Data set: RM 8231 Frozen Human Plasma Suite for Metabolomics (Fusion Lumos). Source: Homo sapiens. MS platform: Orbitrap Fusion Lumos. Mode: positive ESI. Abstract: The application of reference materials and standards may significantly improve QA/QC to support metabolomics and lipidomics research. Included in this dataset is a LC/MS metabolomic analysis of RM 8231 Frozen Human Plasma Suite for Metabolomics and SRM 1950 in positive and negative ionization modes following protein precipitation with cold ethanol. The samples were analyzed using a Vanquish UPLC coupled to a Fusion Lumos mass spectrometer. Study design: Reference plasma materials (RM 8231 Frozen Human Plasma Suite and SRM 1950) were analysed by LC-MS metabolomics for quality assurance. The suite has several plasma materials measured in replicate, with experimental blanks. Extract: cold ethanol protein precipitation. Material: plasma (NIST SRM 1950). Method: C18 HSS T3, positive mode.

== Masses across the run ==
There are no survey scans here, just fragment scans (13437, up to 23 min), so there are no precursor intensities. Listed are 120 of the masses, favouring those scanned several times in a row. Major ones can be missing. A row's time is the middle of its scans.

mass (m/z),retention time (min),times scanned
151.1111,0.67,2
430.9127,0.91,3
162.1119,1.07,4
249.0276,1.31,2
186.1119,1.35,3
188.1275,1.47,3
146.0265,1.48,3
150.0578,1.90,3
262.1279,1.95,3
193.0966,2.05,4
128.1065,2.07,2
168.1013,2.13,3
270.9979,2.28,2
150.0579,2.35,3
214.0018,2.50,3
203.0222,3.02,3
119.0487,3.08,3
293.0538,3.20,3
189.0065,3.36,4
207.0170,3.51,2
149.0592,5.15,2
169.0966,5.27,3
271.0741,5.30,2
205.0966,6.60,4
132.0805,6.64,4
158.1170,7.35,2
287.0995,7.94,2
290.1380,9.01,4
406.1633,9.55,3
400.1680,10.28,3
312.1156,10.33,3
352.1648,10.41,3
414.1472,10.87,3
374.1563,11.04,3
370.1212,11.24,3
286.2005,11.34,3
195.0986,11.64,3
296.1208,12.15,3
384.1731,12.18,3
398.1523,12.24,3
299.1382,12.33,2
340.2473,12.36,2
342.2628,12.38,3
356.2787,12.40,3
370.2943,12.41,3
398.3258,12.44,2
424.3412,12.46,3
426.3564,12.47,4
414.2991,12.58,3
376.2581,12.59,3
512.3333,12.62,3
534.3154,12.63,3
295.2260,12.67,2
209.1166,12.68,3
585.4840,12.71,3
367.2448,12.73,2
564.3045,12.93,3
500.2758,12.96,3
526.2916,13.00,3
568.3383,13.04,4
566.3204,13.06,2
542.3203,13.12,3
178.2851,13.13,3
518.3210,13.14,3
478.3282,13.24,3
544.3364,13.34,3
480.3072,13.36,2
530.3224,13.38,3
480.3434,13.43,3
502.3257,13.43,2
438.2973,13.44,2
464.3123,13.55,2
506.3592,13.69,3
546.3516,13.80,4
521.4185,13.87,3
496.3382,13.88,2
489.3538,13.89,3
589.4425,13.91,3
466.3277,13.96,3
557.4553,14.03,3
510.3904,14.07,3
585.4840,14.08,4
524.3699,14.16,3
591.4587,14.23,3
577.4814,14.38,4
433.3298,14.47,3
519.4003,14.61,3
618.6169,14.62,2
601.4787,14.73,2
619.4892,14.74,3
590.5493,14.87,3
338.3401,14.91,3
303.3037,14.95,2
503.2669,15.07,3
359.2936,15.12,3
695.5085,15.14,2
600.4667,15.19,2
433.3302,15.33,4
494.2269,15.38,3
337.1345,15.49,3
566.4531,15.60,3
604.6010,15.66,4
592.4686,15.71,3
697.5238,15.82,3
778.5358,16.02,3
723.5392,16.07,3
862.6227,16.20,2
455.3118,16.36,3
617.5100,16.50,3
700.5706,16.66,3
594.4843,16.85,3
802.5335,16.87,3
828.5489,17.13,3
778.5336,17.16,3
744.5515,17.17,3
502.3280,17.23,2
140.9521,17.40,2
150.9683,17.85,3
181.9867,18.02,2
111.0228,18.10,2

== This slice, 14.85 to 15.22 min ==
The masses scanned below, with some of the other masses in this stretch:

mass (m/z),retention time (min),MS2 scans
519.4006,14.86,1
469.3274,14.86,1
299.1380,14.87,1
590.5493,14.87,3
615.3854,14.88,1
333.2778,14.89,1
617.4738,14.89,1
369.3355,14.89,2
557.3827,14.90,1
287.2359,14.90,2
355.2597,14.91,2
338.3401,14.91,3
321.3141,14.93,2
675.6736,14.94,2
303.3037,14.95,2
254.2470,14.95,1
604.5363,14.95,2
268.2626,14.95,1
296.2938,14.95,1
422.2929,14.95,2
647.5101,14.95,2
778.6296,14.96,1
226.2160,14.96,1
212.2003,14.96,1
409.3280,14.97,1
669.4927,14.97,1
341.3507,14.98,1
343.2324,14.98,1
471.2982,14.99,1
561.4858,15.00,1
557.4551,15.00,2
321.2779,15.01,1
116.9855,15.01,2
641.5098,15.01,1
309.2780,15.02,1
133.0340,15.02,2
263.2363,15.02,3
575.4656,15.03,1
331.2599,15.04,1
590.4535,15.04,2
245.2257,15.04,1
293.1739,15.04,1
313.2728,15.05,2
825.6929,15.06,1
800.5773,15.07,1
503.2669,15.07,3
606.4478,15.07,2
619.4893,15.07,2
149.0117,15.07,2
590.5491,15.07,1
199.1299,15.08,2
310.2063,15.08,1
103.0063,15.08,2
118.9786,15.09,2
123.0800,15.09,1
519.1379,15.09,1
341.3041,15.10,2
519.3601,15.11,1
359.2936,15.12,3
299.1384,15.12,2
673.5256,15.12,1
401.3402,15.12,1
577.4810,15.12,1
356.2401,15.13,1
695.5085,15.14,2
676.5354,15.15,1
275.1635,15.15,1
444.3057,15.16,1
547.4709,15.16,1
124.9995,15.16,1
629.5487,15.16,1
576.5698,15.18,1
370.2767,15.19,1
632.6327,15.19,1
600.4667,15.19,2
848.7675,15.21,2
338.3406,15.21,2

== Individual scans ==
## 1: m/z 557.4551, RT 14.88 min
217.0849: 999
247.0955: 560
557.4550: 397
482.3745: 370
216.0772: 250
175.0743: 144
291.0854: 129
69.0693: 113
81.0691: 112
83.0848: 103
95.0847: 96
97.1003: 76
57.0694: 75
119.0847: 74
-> Ion formula probably C36H61O4+.
Fragment ions: 57.0694 C4H9+ | 69.0693 C5H9+ | 81.0691 C6H9+ | 83.0848 C6H11+ | 95.0847 C7H11+ | 97.1003 C7H13+ | 119.0847 C9H11+ | 175.0743 C11H11O2+ | 216.0772 C13H12O3+• | 217.0849 C13H13O3+ | 247.0955 C14H15O4+ | 557.4550 C36H61O4+ precursor

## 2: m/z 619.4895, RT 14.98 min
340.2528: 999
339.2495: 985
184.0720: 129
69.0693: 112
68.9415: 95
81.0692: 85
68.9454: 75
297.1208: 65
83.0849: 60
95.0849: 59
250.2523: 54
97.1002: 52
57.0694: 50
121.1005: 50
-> Ion formula probably C36H68NaO6+. A better scan would help confirm this.
Fragment ions: 57.0694 C4H9+ | 69.0693 C5H9+ | 81.0692 C6H9+ | 83.0849 C6H11+ | 95.0849 C7H11+ | 97.1002 C7H13+ | 121.1005 C9H13+ | 339.2495 C18H36NaO4+

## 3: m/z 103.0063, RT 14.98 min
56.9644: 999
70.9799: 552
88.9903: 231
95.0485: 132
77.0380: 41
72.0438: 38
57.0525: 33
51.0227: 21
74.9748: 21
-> Likely calcium adduct ion: CaC2H7O2+.

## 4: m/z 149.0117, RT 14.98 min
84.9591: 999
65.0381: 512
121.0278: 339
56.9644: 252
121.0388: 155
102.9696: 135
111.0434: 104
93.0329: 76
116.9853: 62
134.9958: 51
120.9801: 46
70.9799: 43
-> Likely calcium adduct ion: CaC3H9O4+. A better scan would help confirm this.

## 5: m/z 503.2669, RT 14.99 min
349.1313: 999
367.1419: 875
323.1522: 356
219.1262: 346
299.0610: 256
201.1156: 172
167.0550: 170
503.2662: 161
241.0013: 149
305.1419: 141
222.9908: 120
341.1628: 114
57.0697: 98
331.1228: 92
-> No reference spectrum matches. Formula: undetermined. Fragments with one fitting formula: 167.0550 C6H7N4O2+, 57.0697 C4H9+.

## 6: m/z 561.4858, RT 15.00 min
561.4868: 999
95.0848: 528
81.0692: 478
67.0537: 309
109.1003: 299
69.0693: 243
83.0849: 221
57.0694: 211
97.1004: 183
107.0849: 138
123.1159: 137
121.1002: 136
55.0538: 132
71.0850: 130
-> Ion formula C36H65O4+; adduct and structure open.
Fragment ions: 55.0538 C4H7+ | 57.0694 C4H9+ | 67.0537 C5H7+ | 69.0693 C5H9+ | 71.0850 C5H11+ | 81.0692 C6H9+ | 83.0849 C6H11+ | 95.0848 C7H11+ | 97.1004 C7H13+ | 107.0849 C8H11+ | 109.1003 C8H13+ | 121.1002 C9H13+ | 123.1159 C9H15+ | 561.4868 C36H65O4+ precursor

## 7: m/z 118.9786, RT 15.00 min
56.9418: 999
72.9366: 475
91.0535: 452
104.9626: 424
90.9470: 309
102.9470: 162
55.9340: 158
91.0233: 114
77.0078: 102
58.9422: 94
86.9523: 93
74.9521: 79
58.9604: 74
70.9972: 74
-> Likely iron adduct ion: FeC2H7O2+.

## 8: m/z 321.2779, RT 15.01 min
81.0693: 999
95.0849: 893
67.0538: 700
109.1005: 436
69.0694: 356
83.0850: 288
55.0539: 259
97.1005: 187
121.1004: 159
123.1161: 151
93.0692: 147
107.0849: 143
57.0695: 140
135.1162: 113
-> Ion formula C21H37O2+; adduct and structure open. Likely class: Fatty Acyls.
Fragment ions: 55.0539 C4H7+ | 57.0695 C4H9+ | 67.0538 C5H7+ | 69.0694 C5H9+ | 81.0693 C6H9+ | 83.0850 C6H11+ | 93.0692 C7H9+ | 95.0849 C7H11+ | 97.1005 C7H13+ | 107.0849 C8H11+ | 109.1005 C8H13+ | 121.1004 C9H13+ | 123.1161 C9H15+ | 135.1162 C10H15+

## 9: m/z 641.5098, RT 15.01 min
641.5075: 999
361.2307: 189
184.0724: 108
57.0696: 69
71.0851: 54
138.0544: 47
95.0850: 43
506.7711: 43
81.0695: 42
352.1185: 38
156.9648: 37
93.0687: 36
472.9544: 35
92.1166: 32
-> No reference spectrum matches. Formula: undetermined. Fragments with one fitting formula: 138.0544 C7H8NO2+, 95.0850 C7H11+, 81.0695 C6H9+, 71.0851 C5H11+, 57.0696 C4H9+.

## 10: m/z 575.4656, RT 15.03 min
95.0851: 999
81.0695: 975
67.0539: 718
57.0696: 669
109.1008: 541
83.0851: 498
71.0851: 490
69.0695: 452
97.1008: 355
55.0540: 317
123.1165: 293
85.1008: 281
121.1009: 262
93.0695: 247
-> Ion formula probably C36H63O5+. Likely class: Glycerolipids.
Fragment ions: 55.0540 C4H7+ | 57.0696 C4H9+ | 67.0539 C5H7+ | 69.0695 C5H9+ | 71.0851 C5H11+ | 81.0695 C6H9+ | 83.0851 C6H11+ | 85.1008 C6H13+ | 93.0695 C7H9+ | 95.0851 C7H11+ | 97.1008 C7H13+ | 109.1008 C8H13+ | 121.1009 C9H13+ | 123.1165 C9H15+

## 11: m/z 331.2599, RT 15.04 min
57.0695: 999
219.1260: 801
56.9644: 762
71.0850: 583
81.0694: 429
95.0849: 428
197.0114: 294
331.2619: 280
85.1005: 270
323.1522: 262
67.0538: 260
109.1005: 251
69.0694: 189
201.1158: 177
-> Ion formula C20H36NaO2+; adduct and structure open. Likely class: Fatty Acyls. Another ion of the same compound would help confirm this.
Fragment ions: 57.0695 C4H9+ | 67.0538 C5H7+ | 69.0694 C5H9+ | 71.0850 C5H11+ | 81.0694 C6H9+ | 85.1005 C6H13+ | 95.0849 C7H11+ | 109.1005 C8H13+ | 331.2619 C20H36NaO2+ precursor

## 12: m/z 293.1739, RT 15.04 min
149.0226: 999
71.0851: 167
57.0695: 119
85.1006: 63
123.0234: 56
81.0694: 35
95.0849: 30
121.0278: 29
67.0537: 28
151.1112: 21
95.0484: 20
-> Ion C17H25O4+, likely [M+H]+ of C17H24O4; structure open. Likely class: Benzene and substituted derivatives.
Fragment ions: 57.0695 C4H9+ | 71.0851 C5H11+ | 85.1006 C6H13+ | 149.0226 C8H5O3+
Possible structures for C17H24O4 [M+H]+ (probability): monoisononyl phthalate, CC(C)CCCCCCOC(=O)c1ccccc1C(=O)O 18% | 2-nonoxycarbonylbenzoic acid, CCCCCCCCCOC(=O)c1ccccc1C(=O)O 17% | something else 65%

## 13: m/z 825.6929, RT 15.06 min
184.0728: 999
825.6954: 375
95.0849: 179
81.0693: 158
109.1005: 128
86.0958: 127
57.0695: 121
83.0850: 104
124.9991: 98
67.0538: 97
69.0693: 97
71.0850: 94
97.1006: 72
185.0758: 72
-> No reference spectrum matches. Formula: undetermined. Fragments with one fitting formula: 109.1005 C8H13+, 97.1006 C7H13+, 95.0849 C7H11+, 86.0958 C5H12N+, 83.0850 C6H11+, 81.0693 C6H9+, 71.0850 C5H11+, 69.0693 C5H9+, 67.0538 C5H7+, 57.0695 C4H9+.

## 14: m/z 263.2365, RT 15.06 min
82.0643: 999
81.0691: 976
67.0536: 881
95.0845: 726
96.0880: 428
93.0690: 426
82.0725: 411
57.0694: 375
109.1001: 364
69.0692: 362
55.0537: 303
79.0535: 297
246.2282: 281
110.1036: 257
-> Ion formula C18H31O+; adduct and structure open.
Fragment ions: 55.0537 C4H7+ | 57.0694 C4H9+ | 67.0536 C5H7+ | 69.0692 C5H9+ | 79.0535 C6H7+ | 81.0691 C6H9+ | 93.0690 C7H9+ | 95.0845 C7H11+ | 109.1001 C8H13+

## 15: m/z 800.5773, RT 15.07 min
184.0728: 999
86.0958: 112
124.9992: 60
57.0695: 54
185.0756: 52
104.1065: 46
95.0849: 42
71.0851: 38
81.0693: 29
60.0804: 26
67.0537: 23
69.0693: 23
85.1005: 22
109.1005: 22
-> Ion formula probably C44H83NO9P+. Likely class: Glycerophospholipids.
Fragment ions: 57.0695 C4H9+ | 86.0958 C5H12N+ | 95.0849 C7H11+ | 104.1065 C5H14NO+ | 124.9992 C2H6O4P+ | 184.0728 C5H15NO4P+

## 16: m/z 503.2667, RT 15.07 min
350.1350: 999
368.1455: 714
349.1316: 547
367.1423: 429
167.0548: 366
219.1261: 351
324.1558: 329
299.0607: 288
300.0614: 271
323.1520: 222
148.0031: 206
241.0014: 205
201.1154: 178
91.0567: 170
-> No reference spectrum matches. Formula: undetermined.

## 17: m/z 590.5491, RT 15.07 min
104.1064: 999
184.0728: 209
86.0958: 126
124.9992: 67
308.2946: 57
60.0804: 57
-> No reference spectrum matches. Tentative formulas, best first: C38H72NO3+ 0.50. If right, neutral C38H71NO3, [M+H]+. Under C38H72NO3+: assigned product ions: 104.1064 C5H14NO+, 86.0958 C5H12N+, 60.0804 C3H10N+.

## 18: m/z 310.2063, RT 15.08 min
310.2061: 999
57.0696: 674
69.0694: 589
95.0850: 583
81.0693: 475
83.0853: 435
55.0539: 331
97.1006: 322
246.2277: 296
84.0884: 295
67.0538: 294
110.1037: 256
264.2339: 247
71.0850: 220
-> Ion C16H30NaO4+, likely [M+Na]+ of C16H30O4; structure open. The selected precursor is its M+1 isotope peak.

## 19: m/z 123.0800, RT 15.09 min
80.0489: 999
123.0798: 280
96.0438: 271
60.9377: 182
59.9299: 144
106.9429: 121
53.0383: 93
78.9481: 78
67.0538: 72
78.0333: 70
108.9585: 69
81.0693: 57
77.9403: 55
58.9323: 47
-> Ion formula probably C8H11O+. A better scan would help confirm this. Much of the strong signal is not assigned to this ion.

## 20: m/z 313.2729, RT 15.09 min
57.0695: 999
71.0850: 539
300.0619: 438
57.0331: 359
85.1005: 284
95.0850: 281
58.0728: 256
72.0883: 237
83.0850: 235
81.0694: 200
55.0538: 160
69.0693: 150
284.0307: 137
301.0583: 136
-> Likely the lipid MG 16:0 (C19H38O4, [M+H-H2O]+).
Fragment ions: 55.0538 C4H7+ | 57.0331 C3H5O+ | 57.0695 C4H9+ | 69.0693 C5H9+ | 71.0850 C5H11+ | 81.0694 C6H9+ | 83.0850 C6H11+ | 85.1005 C6H13+ | 95.0850 C7H11+

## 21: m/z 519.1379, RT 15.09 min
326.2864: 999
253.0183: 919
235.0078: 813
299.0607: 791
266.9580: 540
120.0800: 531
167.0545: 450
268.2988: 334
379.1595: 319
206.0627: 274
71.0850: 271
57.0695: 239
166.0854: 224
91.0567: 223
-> Reads as siloxane background ion.

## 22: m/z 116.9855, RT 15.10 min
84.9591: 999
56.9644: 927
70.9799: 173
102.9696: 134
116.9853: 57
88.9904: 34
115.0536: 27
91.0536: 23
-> Reads as inorganic or metal-containing ion.

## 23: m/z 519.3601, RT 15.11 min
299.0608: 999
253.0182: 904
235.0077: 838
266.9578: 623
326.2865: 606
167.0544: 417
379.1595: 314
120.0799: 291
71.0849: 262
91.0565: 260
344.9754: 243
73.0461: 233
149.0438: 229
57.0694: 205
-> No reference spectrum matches. Formula: undetermined. Fragments with one fitting formula: 149.0438 C5H9O5+, 120.0799 C8H10N+, 71.0849 C5H11+, 57.0694 C4H9+. Commonly read as 120.0799 (phenylalanine immonium), though other structures fit.

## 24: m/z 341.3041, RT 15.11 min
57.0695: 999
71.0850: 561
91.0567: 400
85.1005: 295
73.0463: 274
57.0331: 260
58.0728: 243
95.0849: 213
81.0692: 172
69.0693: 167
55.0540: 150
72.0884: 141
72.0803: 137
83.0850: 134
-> Likely the lipid MG 18:0 (C21H42O4, [M+H-H2O]+).
Fragment ions: 55.0540 C4H7+ | 57.0331 C3H5O+ | 57.0695 C4H9+ | 69.0693 C5H9+ | 71.0850 C5H11+ | 81.0692 C6H9+ | 83.0850 C6H11+ | 85.1005 C6H13+ | 95.0849 C7H11+

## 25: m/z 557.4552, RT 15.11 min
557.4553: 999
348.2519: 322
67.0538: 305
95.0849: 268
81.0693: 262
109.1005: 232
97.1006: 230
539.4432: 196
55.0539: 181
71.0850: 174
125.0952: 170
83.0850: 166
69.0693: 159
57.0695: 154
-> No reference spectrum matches. Formula: undetermined. Losses from the precursor: H2O to 539.4432. Fragments with one fitting formula: 125.0952 C8H13O+, 109.1005 C8H13+, 97.1006 C7H13+, 95.0849 C7H11+, 83.0850 C6H11+, 81.0693 C6H9+, 71.0850 C5H11+, 69.0693 C5H9+, 67.0538 C5H7+, 57.0695 C4H9+, 55.0539 C4H7+.

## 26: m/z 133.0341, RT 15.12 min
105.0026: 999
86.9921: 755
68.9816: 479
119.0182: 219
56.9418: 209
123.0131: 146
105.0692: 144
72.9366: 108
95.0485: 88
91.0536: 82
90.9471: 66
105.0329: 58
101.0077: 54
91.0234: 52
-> Likely magnesium adduct ion: MgC3H9O4+.

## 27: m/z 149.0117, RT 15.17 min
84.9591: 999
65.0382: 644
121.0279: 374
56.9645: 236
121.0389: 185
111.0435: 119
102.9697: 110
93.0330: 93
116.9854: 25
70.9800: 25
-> Likely calcium adduct ion: CaC3H9O4+. A better scan would help confirm this.

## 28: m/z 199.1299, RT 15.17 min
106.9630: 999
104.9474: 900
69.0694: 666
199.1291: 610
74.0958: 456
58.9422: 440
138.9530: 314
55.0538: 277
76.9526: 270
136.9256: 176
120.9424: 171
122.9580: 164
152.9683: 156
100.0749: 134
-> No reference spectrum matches. Formula: undetermined. Fragments with one fitting formula: 74.0958 C4H12N+.

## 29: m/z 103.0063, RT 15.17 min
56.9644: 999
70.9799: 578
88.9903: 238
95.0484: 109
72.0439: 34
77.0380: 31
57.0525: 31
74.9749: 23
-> Likely calcium adduct ion: CaC2H7O2+.

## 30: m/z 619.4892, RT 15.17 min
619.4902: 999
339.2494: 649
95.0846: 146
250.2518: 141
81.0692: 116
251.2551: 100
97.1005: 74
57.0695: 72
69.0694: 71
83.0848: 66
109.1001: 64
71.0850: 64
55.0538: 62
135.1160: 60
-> Ion formula probably C36H68NaO6+. Another ion of the same compound would help confirm this.
Fragment ions: 55.0538 C4H7+ | 57.0695 C4H9+ | 69.0694 C5H9+ | 71.0850 C5H11+ | 81.0692 C6H9+ | 83.0848 C6H11+ | 95.0846 C7H11+ | 97.1005 C7H13+ | 109.1001 C8H13+ | 135.1160 C10H15+ | 339.2494 C18H36NaO4+ | 619.4902 C36H68NaO6+ precursor

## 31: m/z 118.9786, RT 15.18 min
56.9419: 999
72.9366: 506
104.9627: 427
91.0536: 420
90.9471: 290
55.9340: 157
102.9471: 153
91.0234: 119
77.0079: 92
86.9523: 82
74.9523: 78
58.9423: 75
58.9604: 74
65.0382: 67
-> Likely iron adduct ion: FeC2H7O2+.

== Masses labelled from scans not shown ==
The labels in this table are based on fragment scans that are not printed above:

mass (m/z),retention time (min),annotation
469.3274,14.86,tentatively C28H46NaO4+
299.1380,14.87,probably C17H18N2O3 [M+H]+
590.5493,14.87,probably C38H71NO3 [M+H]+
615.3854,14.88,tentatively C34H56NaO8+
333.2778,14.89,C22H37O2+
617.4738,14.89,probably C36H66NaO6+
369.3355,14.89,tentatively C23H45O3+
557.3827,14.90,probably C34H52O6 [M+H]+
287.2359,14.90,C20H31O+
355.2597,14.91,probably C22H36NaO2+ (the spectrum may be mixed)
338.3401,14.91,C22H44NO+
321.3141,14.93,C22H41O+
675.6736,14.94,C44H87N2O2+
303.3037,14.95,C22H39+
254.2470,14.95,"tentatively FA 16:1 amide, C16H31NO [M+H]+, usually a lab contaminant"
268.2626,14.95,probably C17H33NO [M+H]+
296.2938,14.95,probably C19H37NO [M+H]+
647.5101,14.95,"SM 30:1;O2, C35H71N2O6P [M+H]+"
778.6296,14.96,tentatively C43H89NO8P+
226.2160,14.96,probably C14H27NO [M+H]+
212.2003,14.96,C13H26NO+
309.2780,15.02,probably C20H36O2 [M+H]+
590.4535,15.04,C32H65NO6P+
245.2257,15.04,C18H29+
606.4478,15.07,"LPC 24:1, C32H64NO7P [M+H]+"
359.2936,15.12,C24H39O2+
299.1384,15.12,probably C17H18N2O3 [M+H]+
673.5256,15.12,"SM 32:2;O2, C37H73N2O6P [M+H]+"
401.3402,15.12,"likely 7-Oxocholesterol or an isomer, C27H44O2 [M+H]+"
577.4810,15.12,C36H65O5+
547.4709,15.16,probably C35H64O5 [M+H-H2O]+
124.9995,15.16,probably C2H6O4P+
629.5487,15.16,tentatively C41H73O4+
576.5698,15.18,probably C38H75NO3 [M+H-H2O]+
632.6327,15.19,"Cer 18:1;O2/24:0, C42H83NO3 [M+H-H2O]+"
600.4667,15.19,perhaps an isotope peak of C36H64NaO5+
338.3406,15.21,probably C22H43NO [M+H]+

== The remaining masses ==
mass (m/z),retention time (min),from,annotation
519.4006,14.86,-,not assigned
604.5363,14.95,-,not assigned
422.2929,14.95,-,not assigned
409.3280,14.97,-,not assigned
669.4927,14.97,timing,probably [M+Na]+ of the molecule that gives 647.5101 (SM 30:1;O2)
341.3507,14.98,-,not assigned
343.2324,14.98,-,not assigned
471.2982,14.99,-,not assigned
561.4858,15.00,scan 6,C36H65O4+
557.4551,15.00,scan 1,tentatively C36H61O4+
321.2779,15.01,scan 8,C21H37O2+
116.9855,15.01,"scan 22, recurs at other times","probably an inorganic or metal-containing ion (perhaps background, or a peak's tail)"
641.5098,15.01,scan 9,not assigned
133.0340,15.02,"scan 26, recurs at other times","probably a magnesium adduct ion (perhaps background, or a peak's tail)"
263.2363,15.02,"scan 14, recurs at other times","C18H31O+ (perhaps background, or a peak's tail)"
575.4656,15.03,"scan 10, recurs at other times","tentatively C36H63O5+ (perhaps background, or a peak's tail)"
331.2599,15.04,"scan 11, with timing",probably [M+Na]+ of the molecule that gives 309.2780 (C20H36O2)
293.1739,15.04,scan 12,probably C17H24O4 [M+H]+
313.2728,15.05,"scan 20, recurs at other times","likely MG 16:0, C19H38O4 [M+H-H2O]+ (perhaps background, or a peak's tail)"
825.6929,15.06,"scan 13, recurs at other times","not assigned (perhaps background, or a peak's tail)"
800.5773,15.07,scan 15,tentatively C44H83NO9P+
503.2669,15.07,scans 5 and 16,not assigned
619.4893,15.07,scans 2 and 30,tentatively C36H68NaO6+
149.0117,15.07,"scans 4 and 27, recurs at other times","probably a calcium adduct ion (perhaps background, or a peak's tail)"
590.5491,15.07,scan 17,not assigned
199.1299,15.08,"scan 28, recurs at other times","not assigned (perhaps background, or a peak's tail)"
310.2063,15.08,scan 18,perhaps an isotope peak of C16H30NaO4+
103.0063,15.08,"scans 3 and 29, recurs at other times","probably a calcium adduct ion (perhaps background, or a peak's tail)"
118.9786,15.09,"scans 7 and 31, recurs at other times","probably an iron adduct ion (perhaps background, or a peak's tail)"
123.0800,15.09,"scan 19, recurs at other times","tentatively C8H11O+ (the spectrum may be mixed) (perhaps background, or a peak's tail)"
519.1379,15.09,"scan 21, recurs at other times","probably a siloxane background ion (perhaps background, or a peak's tail)"
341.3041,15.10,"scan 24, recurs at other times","likely MG 18:0, C21H42O4 [M+H-H2O]+ (perhaps background, or a peak's tail)"
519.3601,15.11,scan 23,not assigned
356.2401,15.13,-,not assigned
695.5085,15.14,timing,probably [M+Na]+ of the molecule that gives 673.5256 (SM 32:2;O2)
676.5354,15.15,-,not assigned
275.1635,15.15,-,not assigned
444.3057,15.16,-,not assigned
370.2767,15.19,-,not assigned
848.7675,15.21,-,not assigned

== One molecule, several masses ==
- At 14.95 min, 2 masses probably come from one molecule, SM 30:1;O2 (C35H71N2O6P): 647.5101 [M+H]+ and 669.4927 [M+Na]+.
- At 15.02 min, 2 masses probably come from one molecule, C20H36O2: 309.2780 [M+H]+ and 331.2599 [M+Na]+.
- At 15.12 min, 2 masses probably come from one molecule, SM 32:2;O2 (C37H73N2O6P): 673.5256 [M+H]+ and 695.5085 [M+Na]+.